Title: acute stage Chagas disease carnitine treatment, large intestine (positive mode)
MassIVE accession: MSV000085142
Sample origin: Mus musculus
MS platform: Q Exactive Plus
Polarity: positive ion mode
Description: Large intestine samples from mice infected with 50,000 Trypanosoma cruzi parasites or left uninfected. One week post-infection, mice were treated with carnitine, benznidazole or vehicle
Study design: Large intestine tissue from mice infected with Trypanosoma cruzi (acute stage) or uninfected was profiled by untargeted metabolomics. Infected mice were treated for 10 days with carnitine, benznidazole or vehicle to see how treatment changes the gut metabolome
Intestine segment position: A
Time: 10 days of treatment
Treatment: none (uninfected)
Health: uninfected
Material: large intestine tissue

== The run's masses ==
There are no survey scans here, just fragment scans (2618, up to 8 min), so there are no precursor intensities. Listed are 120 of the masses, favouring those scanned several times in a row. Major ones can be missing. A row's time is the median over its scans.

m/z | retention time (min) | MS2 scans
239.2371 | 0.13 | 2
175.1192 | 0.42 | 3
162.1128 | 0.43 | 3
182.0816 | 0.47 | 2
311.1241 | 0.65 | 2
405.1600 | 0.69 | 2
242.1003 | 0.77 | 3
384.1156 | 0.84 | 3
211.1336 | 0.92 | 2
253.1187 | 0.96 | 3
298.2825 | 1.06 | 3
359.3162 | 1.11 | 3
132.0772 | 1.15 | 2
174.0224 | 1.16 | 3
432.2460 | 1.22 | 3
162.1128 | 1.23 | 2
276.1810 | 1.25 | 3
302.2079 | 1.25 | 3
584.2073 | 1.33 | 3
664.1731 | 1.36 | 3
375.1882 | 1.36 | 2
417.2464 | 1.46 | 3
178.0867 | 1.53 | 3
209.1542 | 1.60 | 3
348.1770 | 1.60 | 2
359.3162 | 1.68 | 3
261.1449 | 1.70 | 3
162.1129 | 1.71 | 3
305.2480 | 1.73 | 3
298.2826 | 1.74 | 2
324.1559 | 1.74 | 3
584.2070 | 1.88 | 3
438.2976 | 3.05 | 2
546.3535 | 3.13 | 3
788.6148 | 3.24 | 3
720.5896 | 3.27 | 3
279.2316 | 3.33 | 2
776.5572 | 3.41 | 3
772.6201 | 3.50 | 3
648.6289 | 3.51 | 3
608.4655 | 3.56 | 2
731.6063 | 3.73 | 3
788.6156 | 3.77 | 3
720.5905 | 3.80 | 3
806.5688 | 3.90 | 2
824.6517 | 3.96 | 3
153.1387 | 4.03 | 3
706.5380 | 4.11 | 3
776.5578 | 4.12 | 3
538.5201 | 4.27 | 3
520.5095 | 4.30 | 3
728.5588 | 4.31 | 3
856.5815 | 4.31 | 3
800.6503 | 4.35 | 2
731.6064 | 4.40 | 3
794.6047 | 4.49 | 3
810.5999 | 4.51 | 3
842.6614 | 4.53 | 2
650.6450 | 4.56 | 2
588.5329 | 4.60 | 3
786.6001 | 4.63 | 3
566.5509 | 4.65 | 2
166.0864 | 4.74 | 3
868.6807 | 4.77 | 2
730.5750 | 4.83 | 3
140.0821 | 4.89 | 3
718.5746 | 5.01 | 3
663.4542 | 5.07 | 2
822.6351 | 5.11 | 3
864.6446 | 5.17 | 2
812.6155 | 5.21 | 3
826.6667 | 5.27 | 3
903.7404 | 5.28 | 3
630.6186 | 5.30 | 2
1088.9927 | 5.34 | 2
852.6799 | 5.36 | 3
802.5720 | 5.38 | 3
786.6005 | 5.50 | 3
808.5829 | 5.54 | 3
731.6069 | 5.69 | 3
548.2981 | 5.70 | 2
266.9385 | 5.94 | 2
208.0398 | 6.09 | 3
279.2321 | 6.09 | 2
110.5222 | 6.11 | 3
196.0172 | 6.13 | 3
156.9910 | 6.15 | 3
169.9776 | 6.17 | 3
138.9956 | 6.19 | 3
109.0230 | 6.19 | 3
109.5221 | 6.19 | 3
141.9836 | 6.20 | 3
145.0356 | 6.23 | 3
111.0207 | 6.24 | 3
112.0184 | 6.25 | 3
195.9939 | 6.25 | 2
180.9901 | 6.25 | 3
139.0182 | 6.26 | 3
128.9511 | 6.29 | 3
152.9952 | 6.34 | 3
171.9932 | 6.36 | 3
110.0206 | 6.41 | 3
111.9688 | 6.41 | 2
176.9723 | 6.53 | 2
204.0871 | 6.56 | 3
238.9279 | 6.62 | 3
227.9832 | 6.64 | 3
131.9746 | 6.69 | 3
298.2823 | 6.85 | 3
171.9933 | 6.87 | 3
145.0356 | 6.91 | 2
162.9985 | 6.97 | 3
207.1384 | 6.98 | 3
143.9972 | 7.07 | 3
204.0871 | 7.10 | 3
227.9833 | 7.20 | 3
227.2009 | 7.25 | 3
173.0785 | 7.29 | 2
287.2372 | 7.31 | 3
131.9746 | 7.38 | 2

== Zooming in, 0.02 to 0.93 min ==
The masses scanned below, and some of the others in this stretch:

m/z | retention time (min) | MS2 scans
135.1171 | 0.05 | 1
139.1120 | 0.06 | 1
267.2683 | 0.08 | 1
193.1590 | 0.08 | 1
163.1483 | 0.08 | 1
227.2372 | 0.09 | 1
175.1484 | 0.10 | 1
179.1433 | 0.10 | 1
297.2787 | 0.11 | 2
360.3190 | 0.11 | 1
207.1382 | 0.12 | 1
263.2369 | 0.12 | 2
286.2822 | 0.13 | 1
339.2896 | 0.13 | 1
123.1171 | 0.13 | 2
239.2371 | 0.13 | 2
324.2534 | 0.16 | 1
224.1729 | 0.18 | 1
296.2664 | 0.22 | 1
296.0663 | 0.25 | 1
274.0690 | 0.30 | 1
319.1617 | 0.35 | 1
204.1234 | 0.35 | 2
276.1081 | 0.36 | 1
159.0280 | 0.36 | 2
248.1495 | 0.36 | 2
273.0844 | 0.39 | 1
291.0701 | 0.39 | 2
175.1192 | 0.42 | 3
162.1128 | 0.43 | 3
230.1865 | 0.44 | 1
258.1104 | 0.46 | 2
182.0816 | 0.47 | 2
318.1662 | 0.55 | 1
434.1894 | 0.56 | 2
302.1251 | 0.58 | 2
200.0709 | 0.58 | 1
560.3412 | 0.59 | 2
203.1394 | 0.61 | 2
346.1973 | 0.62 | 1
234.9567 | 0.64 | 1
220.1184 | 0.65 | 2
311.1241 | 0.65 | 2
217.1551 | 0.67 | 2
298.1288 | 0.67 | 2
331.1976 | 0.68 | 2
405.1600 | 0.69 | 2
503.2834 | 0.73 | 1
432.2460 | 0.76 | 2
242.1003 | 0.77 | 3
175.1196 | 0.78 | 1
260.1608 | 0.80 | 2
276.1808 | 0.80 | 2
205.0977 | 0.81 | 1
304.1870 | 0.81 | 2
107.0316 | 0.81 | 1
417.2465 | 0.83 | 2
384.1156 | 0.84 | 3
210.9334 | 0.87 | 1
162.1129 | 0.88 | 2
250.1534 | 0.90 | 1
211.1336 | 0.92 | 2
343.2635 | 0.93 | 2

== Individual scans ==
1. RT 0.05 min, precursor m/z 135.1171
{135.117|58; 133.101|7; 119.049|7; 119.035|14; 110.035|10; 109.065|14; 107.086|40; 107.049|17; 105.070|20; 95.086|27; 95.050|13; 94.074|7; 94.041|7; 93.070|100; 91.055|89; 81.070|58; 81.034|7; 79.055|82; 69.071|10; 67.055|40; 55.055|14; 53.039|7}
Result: Composition C10H15+; not identified further.
Assigned peaks: 53.039: C4H5+ (loss of C6H10); 55.055: C4H7+ (loss of C6H8); 67.055: C5H7+ (loss of C5H8); 69.071: C5H9+ (loss of C5H6); 79.055: C6H7+ (loss of C4H8); 81.070: C6H9+ (loss of C4H6); 91.055: C7H7+ (loss of C3H8); 93.070: C7H9+ (loss of C3H6); 95.086: C7H11+ (loss of C3H4); 105.070: C8H9+ (loss of C2H6); 107.086: C8H11+ (loss of C2H4); 135.117: C10H15+ (precursor)

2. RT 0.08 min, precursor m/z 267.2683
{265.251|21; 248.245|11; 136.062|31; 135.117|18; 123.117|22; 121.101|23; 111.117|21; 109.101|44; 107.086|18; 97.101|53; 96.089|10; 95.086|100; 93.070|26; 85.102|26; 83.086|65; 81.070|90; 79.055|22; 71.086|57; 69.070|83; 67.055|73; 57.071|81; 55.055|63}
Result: Composition C18H35O+; not identified further.
Assigned peaks: 55.055: C4H7+; 57.071: C4H9+; 67.055: C5H7+; 69.070: C5H9+ (loss of C13H26O); 71.086: C5H11+ (loss of C13H24O); 79.055: C6H7+; 81.070: C6H9+ (loss of C12H26O); 83.086: C6H11+ (loss of C12H24O); 85.102: C6H13+ (loss of C12H22O); 93.070: C7H9+; 95.086: C7H11+ (loss of C11H24O); 97.101: C7H13+ (loss of C11H22O); 107.086: C8H11+; 109.101: C8H13+ (loss of C10H22O); 111.117: C8H15+ (loss of C10H20O); 121.101: C9H13+; 123.117: C9H15+ (loss of C9H20O); 135.117: C10H15+

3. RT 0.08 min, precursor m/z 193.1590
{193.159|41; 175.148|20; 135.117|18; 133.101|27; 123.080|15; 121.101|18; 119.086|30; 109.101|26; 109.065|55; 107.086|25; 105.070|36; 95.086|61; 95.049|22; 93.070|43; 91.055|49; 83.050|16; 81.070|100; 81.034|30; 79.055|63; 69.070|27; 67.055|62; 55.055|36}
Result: Composition C13H21O+; not identified further.
Assigned peaks: 55.055: C4H7+ (loss of C9H14O); 67.055: C5H7+ (loss of C8H14O); 69.070: C5H9+ (loss of C8H12O); 79.055: C6H7+ (loss of C7H14O); 81.034: C5H5O+ (loss of C8H16); 81.070: C6H9+ (loss of C7H12O); 83.050: C5H7O+ (loss of C8H14); 91.055: C7H7+ (loss of C6H14O); 93.070: C7H9+ (loss of C6H12O); 95.049: C6H7O+ (loss of C7H14); 95.086: C7H11+ (loss of C6H10O); 105.070: C8H9+ (loss of C5H12O); 107.086: C8H11+ (loss of C5H10O); 109.065: C7H9O+ (loss of C6H12); 109.101: C8H13+ (loss of C5H8O); 119.086: C9H11+ (loss of C4H10O); 121.101: C9H13+ (loss of C4H8O); 123.080: C8H11O+ (loss of C5H10); 133.101: C10H13+ (loss of C3H8O); 135.117: C10H15+ (loss of C3H6O); 175.148: C13H19+ (loss of H2O); 193.159: C13H21O+ (precursor)

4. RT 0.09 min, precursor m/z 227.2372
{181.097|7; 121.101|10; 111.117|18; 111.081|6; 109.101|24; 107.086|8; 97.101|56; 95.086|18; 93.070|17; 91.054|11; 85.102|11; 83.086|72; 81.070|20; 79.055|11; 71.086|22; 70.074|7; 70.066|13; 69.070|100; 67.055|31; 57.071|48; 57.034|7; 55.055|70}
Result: Level 4: C15H30O | [M+H]+.
Assigned peaks: 55.055: C4H7+ (loss of C11H24O); 57.034: C3H5O+ (loss of C12H26); 57.071: C4H9+ (loss of C11H22O); 67.055: C5H7+; 69.070: C5H9+ (loss of C10H22O); 71.086: C5H11+ (loss of C10H20O); 81.070: C6H9+; 83.086: C6H11+ (loss of C9H20O); 85.102: C6H13+ (loss of C9H18O); 95.086: C7H11+; 97.101: C7H13+ (loss of C8H18O); 109.101: C8H13+; 111.117: C8H15+ (loss of C7H16O)

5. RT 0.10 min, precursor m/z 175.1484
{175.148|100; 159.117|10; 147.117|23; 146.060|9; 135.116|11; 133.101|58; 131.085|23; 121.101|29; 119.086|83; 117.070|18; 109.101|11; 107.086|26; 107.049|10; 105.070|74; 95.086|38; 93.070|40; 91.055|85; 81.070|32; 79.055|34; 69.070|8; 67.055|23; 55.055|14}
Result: Composition C13H19+; not identified further.
Assigned peaks: 55.055: C4H7+ (loss of C9H12); 67.055: C5H7+ (loss of C8H12); 69.070: C5H9+ (loss of C8H10); 79.055: C6H7+ (loss of C7H12); 81.070: C6H9+ (loss of C7H10); 91.055: C7H7+ (loss of C6H12); 93.070: C7H9+ (loss of C6H10); 95.086: C7H11+ (loss of C6H8); 105.070: C8H9+ (loss of C5H10); 107.086: C8H11+ (loss of C5H8); 109.101: C8H13+ (loss of C5H6); 117.070: C9H9+ (loss of C4H10); 119.086: C9H11+ (loss of C4H8); 121.101: C9H13+ (loss of C4H6); 131.085: C10H11+ (loss of C3H8); 133.101: C10H13+ (loss of C3H6); 135.116: C10H15+ (loss of C3H4); 147.117: C11H15+ (loss of C2H4); 159.117: C12H15+ (loss of CH4); 175.148: C13H19+ (precursor)

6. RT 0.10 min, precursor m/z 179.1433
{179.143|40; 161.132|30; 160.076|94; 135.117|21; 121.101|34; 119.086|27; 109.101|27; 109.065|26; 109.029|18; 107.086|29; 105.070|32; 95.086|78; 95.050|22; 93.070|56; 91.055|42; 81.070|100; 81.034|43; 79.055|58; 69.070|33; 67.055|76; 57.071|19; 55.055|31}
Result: Composition C12H19O+; not identified further.
Assigned peaks: 55.055: C4H7+ (loss of C8H12O); 57.071: C4H9+ (loss of C8H10O); 67.055: C5H7+ (loss of C7H12O); 69.070: C5H9+ (loss of C7H10O); 79.055: C6H7+ (loss of C6H12O); 81.034: C5H5O+ (loss of C7H14); 81.070: C6H9+ (loss of C6H10O); 91.055: C7H7+ (loss of C5H12O); 93.070: C7H9+ (loss of C5H10O); 95.050: C6H7O+ (loss of C6H12); 95.086: C7H11+ (loss of C5H8O); 105.070: C8H9+ (loss of C4H10O); 107.086: C8H11+ (loss of C4H8O); 109.065: C7H9O+ (loss of C5H10); 109.101: C8H13+ (loss of C4H6O); 119.086: C9H11+ (loss of C3H8O); 121.101: C9H13+ (loss of C3H6O); 135.117: C10H15+ (loss of C2H4O); 161.132: C12H17+ (loss of H2O); 179.143: C12H19O+ (precursor)

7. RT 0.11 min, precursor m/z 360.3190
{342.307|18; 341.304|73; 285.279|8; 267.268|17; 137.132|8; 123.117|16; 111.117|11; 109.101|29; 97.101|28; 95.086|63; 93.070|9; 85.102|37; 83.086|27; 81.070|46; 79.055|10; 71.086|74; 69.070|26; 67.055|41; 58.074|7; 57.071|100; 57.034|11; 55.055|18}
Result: Tentatively the lipid MG 18:0 (C21H42O4, [M+H]+). What was isolated is the M+1 isotope of that ion.

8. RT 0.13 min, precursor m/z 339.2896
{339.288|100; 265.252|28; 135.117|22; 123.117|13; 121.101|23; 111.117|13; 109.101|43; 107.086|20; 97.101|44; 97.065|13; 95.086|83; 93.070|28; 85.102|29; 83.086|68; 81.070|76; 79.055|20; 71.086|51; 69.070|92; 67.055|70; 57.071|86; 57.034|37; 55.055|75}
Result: Composition C21H39O3+; not identified further. Class: Glycerolipids.
Assigned peaks: 55.055: C4H7+; 57.034: C3H5O+; 57.071: C4H9+; 67.055: C5H7+; 69.070: C5H9+; 71.086: C5H11+; 79.055: C6H7+; 81.070: C6H9+; 83.086: C6H11+; 85.102: C6H13+; 93.070: C7H9+; 95.086: C7H11+; 97.065: C6H9O+; 97.101: C7H13+; 107.086: C8H11+; 109.101: C8H13+; 111.117: C8H15+; 121.101: C9H13+; 123.117: C9H15+; 135.117: C10H15+; 265.252: C18H33O+ (loss of C3H6O2); 339.288: C21H39O3+ (precursor)

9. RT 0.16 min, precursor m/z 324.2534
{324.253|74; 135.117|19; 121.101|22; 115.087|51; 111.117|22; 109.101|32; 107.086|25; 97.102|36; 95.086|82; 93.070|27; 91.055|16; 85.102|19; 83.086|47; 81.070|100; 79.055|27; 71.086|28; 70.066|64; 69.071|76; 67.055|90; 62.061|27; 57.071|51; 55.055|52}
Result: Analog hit: FA 16:1 | [M+H-H2O]+ | delta +87.0320 | +C3H5NO2. That gives C19H34NO3+. Treat the relationship as a lead only.
Assigned peaks: 55.055: C4H7+; 57.071: C4H9+; 67.055: C5H7+; 69.071: C5H9+; 71.086: C5H11+; 79.055: C6H7+; 81.070: C6H9+; 83.086: C6H11+; 85.102: C6H13+; 93.070: C7H9+; 95.086: C7H11+; 97.102: C7H13+; 107.086: C8H11+; 109.101: C8H13+; 111.117: C8H15+; 121.101: C9H13+; 135.117: C10H15+ (loss of C9H19NO3); 324.253: C19H34NO3+ (precursor)

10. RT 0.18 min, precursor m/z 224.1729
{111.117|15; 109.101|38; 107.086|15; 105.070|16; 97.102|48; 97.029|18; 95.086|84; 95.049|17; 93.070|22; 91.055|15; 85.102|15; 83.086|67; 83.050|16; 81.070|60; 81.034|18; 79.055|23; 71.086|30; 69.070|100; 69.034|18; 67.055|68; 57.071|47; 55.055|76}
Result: By mass alone: 111.117 C8H15+, 97.102 C7H13+, 85.102 C6H13+, 83.086 C6H11+, 71.086 C5H11+, 69.070 C5H9+, 57.071 C4H9+, 55.055 C4H7+. No formula scored well. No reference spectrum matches.

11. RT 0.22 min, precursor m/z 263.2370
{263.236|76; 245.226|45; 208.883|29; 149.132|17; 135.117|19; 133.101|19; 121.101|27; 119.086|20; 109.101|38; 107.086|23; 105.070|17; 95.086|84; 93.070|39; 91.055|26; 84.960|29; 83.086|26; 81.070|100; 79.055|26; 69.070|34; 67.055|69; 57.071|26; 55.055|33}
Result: Composition C18H31O+; not identified further. Class: Fatty Acyls.
Assigned peaks: 55.055: C4H7+; 57.071: C4H9+; 67.055: C5H7+ (loss of C13H24O); 69.070: C5H9+ (loss of C13H22O); 79.055: C6H7+ (loss of C12H24O); 81.070: C6H9+ (loss of C12H22O); 83.086: C6H11+ (loss of C12H20O); 91.055: C7H7+ (loss of C11H24O); 93.070: C7H9+ (loss of C11H22O); 95.086: C7H11+ (loss of C11H20O); 105.070: C8H9+ (loss of C10H22O); 107.086: C8H11+ (loss of C10H20O); 109.101: C8H13+ (loss of C10H18O); 119.086: C9H11+ (loss of C9H20O); 121.101: C9H13+ (loss of C9H18O); 133.101: C10H13+ (loss of C8H18O); 135.117: C10H15+ (loss of C8H16O); 149.132: C11H17+ (loss of C7H14O); 245.226: C18H29+ (loss of H2O); 263.236: C18H31O+ (precursor)

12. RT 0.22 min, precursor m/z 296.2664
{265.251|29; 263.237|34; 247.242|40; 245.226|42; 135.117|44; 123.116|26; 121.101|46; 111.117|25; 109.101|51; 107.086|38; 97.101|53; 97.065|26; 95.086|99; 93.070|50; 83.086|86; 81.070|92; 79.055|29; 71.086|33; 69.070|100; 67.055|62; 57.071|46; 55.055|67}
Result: Tentatively the lipid FA 18:1;O methyl ester (C19H36O3, [M+H-H2O]+). What was isolated is the M+1 isotope of that ion.

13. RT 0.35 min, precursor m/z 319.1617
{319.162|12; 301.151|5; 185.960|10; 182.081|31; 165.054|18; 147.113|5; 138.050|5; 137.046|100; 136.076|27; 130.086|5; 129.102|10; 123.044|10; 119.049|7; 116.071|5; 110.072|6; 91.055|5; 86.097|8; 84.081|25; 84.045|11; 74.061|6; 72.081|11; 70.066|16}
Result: By mass alone: 110.072 C5H8N3+, 91.055 C7H7+, 86.097 C5H12N+, 84.081 C5H10N+, 84.045 C4H6NO+, 74.061 C3H8NO+, 72.081 C4H10N+, 70.066 C4H8N+. Commonly read as 84.081 (lysine or pipecolate immonium), 70.066 (proline immonium), though other structures fit. No formula scored well. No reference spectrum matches.

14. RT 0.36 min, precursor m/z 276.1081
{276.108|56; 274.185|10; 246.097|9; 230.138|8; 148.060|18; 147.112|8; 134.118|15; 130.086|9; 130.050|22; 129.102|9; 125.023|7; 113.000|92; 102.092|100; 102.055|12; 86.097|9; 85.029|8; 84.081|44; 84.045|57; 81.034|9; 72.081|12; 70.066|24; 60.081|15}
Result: Losses from the precursor: C6H10O4 to 130.050. By mass alone: 134.118 C6H16NO2+, 130.050 C5H8NO3+, 102.092 C5H12NO+, 102.055 C4H8NO2+, 86.097 C5H12N+, 85.029 C4H5O2+, 84.081 C5H10N+, 84.045 C4H6NO+, 81.034 C5H5O+, 72.081 C4H10N+, 70.066 C4H8N+, 60.081 C3H10N+. Commonly read as 84.081 (lysine or pipecolate immonium), 84.045 (glutamate or glutamine fragment), 70.066 (proline immonium), though other structures fit. No formula scored well. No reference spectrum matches.

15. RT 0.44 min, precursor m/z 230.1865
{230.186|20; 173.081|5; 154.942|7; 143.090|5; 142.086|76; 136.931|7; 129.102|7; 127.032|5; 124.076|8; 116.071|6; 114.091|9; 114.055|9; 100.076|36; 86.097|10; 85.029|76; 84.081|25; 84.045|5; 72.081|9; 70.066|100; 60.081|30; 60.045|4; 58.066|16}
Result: Best ion formula, uncertain: C11H24N3O2+.
Assigned peaks: 58.066: C3H8N+ (loss of C8H16N2O2); 60.045: C2H6NO+ (loss of C9H18N2O); 60.081: C3H10N+ (loss of C8H14N2O2); 70.066: C4H8N+ (loss of C7H16N2O2); 72.081: C4H10N+ (loss of C7H14N2O2); 84.045: C4H6NO+ (loss of C7H18N2O); 84.081: C5H10N+ (loss of C6H14N2O2); 85.029: C4H5O2+ (loss of C7H19N3); 86.097: C5H12N+ (loss of C6H12N2O2); 100.076: C5H10NO+ (loss of C6H14N2O); 114.055: C5H8NO2+ (loss of C6H16N2); 114.091: C6H12NO+ (loss of C5H12N2O); 116.071: C5H10NO2+ (loss of C6H14N2); 124.076: C7H10NO+; 129.102: C6H13N2O+ (loss of C5H11NO); 142.086: C7H12NO2+ (loss of C4H12N2); 230.186: C11H24N3O2+ (precursor)
Ranked candidates for C11H24N3O2 [M]+: CC(=O)NCCCCNC(=O)C[N+](C)(C)C (in silico) (0.14); something else (0.86)

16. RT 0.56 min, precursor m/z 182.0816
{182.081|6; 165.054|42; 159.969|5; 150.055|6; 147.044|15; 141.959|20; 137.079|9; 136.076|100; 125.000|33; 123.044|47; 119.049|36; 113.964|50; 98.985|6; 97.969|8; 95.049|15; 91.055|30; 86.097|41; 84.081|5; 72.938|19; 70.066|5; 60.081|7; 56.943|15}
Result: [M+H]+ of C9H11NO3, probably Tyrosine, NC(Cc1ccc(O)cc1)C(=O)O. Class: Carboxylic acids and derivatives.
Assigned peaks: 70.066: C4H8N+ (loss of C5H4O3); 84.081: C5H10N+ (loss of C4H2O3); 91.055: C7H7+ benzyl/tropylium; 95.049: C6H7O+ (piece *c1ccc(O)cc1); 119.049: C8H7O+ (loss of CH5NO2); 123.044: C7H7O2+ (loss of C2H5NO); 136.076: C8H10NO+ tyrosine immonium; 147.044: C9H7O2+ (loss of H2O + NH3); 150.055: C8H8NO2+ (loss of CH4O); 165.054: C9H9O3+ (loss of NH3); 182.081: C9H12NO3+ (precursor)
Ranked candidates for C9H11NO3 [M+H]+: Tyrosine, NC(Cc1ccc(O)cc1)C(=O)O (0.90); something else (0.10)

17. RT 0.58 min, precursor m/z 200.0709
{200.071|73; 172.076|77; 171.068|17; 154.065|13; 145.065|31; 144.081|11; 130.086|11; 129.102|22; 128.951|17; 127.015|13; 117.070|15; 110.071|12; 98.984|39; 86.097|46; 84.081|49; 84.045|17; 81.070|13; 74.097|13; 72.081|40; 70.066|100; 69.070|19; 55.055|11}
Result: Best ion formula, uncertain: C12H10NO2+. The call may need more than this one scan.

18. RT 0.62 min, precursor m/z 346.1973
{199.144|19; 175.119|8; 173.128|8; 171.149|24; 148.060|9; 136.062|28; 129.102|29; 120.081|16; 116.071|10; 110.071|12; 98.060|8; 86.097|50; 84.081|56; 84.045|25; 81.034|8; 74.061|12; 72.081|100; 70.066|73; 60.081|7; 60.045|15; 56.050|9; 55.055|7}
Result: Best ion formula, uncertain: C15H28N3O6+.
Assigned peaks: 55.055: C4H7+; 56.050: C3H6N+; 60.045: C2H6NO+; 60.081: C3H10N+; 70.066: C4H8N+; 72.081: C4H10N+; 74.061: C3H8NO+; 81.034: C5H5O+; 84.045: C4H6NO+; 84.081: C5H10N+; 86.097: C5H12N+; 98.060: C5H8NO+; 110.071: C5H8N3+; 116.071: C5H10NO2+; 120.081: C8H10N+; 129.102: C6H13N2O+; 136.062: C4H10NO4+; 148.060: C5H10NO4+ (loss of C10H18N2O2); 171.149: C9H19N2O+ (loss of C6H9NO5); 173.128: C8H17N2O2+ (loss of C7H11NO4); 199.144: C10H19N2O2+ (loss of C5H9NO4)

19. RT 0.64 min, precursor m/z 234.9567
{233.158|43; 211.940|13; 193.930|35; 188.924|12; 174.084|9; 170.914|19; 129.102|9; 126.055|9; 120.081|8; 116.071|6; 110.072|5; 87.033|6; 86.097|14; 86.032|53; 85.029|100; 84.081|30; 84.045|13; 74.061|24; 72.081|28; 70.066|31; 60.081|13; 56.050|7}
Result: Likely inorganic or metal-containing ion. A better scan would help confirm this.

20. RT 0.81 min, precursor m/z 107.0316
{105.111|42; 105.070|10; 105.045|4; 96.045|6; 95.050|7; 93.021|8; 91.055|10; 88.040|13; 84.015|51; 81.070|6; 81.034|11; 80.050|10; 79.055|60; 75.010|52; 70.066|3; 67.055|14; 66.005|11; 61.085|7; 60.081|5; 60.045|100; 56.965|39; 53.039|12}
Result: No formula scored well. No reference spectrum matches.

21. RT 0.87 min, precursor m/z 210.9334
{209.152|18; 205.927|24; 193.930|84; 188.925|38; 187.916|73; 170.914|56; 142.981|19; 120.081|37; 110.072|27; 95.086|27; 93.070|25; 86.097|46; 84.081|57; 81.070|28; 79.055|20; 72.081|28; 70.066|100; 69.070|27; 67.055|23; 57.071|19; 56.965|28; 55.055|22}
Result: No formula scored well. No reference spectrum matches.

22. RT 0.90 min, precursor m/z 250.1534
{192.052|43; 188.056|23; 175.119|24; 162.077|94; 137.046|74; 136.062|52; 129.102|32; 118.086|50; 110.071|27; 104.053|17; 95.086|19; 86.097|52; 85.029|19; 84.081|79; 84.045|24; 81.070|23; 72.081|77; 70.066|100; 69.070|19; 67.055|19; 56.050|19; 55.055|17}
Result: By mass alone: 118.086 C5H12NO2+, 110.071 C5H8N3+, 95.086 C7H11+, 86.097 C5H12N+, 85.029 C4H5O2+, 84.081 C5H10N+, 84.045 C4H6NO+, 81.070 C6H9+, 72.081 C4H10N+, 70.066 C4H8N+, 69.070 C5H9+, 67.055 C5H7+, 56.050 C3H6N+, 55.055 C4H7+. Commonly read as 110.071 (histidine immonium), 86.097 (leucine or isoleucine immonium), 84.081 (lysine or pipecolate immonium), though other structures fit. No formula scored well. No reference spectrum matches.

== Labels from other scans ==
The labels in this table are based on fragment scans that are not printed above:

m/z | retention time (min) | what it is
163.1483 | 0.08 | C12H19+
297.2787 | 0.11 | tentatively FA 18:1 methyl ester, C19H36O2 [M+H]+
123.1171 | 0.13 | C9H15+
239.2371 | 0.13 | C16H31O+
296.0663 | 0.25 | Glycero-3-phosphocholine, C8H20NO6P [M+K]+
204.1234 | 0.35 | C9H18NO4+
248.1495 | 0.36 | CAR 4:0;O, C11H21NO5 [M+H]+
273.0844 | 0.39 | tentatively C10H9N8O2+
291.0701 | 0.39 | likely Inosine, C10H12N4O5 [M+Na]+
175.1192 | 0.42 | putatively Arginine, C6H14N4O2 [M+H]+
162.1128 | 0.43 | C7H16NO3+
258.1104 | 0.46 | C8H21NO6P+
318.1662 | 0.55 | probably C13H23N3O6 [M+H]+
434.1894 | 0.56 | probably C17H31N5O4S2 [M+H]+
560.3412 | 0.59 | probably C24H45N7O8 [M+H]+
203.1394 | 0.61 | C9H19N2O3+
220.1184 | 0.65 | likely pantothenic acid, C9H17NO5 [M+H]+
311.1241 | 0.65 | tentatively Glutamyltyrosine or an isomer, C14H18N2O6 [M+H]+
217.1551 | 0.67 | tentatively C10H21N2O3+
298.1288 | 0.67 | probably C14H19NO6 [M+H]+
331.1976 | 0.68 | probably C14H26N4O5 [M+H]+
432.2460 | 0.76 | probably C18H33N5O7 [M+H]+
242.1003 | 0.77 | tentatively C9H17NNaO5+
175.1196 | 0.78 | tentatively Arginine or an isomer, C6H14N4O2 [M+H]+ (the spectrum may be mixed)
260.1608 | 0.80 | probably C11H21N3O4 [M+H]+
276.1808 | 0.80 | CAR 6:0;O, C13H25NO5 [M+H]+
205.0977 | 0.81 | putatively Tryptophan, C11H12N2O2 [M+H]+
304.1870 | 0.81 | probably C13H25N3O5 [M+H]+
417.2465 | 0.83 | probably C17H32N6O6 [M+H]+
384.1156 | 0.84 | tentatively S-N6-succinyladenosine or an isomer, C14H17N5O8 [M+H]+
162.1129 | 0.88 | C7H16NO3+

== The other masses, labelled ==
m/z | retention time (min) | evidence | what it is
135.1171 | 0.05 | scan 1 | C10H15+
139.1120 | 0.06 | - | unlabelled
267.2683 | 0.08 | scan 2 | C18H35O+
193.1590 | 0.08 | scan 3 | C13H21O+
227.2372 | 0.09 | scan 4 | probably C15H30O [M+H]+
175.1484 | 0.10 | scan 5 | C13H19+
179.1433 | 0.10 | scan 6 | C12H19O+
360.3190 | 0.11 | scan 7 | perhaps an isotope peak of C21H43O4+
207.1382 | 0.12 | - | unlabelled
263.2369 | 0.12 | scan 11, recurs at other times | C18H31O+ (perhaps background, or a peak's tail)
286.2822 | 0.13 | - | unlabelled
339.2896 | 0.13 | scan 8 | C21H39O3+
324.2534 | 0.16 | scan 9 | C19H34NO3+
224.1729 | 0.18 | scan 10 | unlabelled
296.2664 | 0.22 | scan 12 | perhaps an isotope peak of C19H35O2+
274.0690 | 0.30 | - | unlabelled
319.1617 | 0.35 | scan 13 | unlabelled
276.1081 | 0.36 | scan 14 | unlabelled
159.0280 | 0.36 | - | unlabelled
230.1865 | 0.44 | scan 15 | tentatively C11H24N3O2+
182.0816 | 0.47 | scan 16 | likely Tyrosine, C9H11NO3 [M+H]+
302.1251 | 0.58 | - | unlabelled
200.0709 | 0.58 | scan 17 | tentatively C12H10NO2+
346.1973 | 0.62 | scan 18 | tentatively C15H28N3O6+
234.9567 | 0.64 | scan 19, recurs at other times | probably an inorganic or metal-containing ion (perhaps background, or a peak's tail)
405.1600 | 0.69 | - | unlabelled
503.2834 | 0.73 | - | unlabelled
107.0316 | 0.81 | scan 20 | unlabelled
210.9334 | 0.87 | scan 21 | unlabelled
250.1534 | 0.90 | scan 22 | unlabelled
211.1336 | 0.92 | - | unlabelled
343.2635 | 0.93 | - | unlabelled